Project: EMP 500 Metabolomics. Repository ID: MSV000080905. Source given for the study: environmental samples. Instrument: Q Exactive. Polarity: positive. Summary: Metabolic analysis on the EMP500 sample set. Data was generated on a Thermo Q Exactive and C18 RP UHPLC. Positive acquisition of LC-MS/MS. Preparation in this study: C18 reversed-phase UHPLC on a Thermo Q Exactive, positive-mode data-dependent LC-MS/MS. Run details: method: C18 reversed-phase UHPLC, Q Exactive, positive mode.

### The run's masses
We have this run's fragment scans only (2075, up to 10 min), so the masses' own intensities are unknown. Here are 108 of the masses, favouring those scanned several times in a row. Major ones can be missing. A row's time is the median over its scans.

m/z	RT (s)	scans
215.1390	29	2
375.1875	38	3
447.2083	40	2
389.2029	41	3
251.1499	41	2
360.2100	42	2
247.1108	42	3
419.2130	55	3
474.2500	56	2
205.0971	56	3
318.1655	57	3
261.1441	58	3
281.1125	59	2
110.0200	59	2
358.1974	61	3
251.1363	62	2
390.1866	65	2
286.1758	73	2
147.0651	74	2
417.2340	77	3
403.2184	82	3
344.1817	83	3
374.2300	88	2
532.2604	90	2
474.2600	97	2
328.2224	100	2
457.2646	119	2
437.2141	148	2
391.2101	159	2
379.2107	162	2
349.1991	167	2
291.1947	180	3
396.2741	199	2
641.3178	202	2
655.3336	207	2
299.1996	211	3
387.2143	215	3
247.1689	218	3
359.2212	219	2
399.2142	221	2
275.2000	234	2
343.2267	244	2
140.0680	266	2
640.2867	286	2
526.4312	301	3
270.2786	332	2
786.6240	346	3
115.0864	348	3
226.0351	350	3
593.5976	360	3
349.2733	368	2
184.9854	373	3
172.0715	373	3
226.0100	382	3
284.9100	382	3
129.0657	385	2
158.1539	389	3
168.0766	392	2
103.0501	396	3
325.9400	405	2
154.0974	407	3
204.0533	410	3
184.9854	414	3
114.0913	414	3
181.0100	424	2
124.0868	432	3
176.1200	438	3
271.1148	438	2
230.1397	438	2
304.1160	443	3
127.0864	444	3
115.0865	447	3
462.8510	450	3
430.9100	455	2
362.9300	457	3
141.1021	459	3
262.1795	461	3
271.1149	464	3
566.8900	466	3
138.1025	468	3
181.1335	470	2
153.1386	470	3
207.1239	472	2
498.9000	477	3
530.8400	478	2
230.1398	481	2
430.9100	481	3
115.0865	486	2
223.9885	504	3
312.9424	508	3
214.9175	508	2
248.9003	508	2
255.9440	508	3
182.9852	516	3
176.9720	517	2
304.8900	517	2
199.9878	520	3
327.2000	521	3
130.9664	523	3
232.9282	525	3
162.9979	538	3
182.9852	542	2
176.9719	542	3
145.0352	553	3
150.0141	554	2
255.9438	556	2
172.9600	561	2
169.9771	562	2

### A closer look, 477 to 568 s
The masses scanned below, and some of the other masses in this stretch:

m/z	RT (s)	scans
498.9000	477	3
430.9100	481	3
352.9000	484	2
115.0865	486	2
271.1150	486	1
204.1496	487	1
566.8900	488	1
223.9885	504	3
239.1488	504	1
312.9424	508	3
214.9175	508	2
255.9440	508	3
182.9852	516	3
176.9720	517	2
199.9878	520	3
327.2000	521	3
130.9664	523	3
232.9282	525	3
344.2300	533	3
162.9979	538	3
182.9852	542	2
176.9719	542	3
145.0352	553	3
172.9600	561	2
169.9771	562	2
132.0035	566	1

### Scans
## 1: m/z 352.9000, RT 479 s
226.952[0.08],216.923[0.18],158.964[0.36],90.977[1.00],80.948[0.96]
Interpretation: Reads as inorganic or metal-containing ion. Confidence 0.80.

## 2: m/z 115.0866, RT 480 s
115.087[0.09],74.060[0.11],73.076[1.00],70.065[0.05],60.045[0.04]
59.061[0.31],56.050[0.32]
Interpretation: Likely formula C5H10N2O ([M+H]+, ion C5H11N2O+). Confidence 0.90.
Peak formulas, by exact mass: 56.050 C3H6N+ loss of C2H5NO; 59.061 C2H7N2+ loss of C3H4O; 70.065 C4H8N+ loss of CH3NO; 73.076 C3H9N2+ loss of C2H2O; 74.060 C3H8NO+ loss of C2H3N; 115.087 precursor
Ranked candidates for C5H10N2O [M+H]+: 10% N-(1-aminopropylidene)acetamide, CCC(N)=NC(C)=O; 5% N-ethanimidoyl-N-methylacetamide, CC(=N)N(C)C(C)=O; 85% not listed

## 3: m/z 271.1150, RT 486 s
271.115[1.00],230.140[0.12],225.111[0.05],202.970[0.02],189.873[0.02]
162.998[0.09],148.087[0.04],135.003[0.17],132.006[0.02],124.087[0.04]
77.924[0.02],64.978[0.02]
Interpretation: Precursor loses CH2O2 to 225.111. By mass alone: 124.087 C6H10N3+.

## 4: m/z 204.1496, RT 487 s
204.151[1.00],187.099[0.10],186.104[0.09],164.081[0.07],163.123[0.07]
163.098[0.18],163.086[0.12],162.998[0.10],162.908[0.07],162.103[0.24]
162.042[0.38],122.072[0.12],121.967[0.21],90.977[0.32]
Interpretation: Precursor loses C3H6 to 162.103. By mass alone: 163.123 C10H15N2+.

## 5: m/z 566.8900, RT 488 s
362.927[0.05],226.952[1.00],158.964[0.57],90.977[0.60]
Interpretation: Reads as salt cluster ion. Confidence 0.80.

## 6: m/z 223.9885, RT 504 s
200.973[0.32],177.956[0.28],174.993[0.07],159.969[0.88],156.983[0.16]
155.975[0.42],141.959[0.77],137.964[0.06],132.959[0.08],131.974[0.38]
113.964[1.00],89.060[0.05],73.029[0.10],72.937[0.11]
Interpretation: Reads as inorganic or metal-containing ion. Confidence 0.80.

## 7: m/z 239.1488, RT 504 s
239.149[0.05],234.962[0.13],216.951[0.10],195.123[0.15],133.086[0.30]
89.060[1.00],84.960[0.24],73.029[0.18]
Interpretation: Likely pentaethylene glycol, OCCOCCOCCOCCOCCO or a close isomer (C10H22O6, [M+H]+). Confidence 0.82. Class: Organooxygen compounds.
Peak formulas, by exact mass: 73.029 C3H5O2+; 89.060 C4H9O2+ loss of C6H14O4; 133.086 C6H13O3+ loss of C4H10O3; 195.123 C8H19O5+ loss of C2H4O; 239.149 precursor
Ranked candidates for C10H22O6 [M+H]+: 43% pentaethylene glycol, OCCOCCOCCOCCOCCO; 57% not listed

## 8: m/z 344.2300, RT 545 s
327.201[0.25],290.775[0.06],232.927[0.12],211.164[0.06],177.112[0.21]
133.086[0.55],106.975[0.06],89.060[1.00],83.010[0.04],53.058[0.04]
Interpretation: By mass alone: 133.086 C6H13O3+, 89.060 C4H9O2+. Often a marker: 133.086 (polyethylene glycol unit), 89.060 (polyethylene glycol unit); isomers are possible.

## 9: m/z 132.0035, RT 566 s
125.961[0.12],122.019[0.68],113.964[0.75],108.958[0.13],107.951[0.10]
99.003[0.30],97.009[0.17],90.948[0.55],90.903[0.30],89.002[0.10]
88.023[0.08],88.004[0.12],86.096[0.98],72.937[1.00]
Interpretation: Unknown.

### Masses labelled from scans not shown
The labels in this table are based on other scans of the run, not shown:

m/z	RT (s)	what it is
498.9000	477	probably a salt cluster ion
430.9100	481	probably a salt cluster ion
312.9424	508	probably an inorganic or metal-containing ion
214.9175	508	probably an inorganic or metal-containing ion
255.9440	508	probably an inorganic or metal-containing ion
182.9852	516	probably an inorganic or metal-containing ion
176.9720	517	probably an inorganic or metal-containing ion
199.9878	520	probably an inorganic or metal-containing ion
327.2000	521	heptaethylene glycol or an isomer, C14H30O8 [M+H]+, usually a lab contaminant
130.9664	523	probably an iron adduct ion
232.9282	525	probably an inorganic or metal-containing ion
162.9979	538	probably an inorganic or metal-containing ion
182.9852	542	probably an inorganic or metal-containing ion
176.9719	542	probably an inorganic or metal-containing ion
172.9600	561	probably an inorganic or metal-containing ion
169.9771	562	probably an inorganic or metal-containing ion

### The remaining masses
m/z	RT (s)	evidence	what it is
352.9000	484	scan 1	probably an inorganic or metal-containing ion
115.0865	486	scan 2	probably C5H10N2O [M+H]+
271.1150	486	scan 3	unknown
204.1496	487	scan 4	unknown
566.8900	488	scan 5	probably a salt cluster ion
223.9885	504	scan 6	probably an inorganic or metal-containing ion
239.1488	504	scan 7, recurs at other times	likely pentaethylene glycol or an isomer, C10H22O6 [M+H]+, usually a lab contaminant (perhaps background, or a peak's tail)
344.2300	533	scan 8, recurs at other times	unknown (perhaps background, or a peak's tail)
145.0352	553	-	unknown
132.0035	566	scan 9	unknown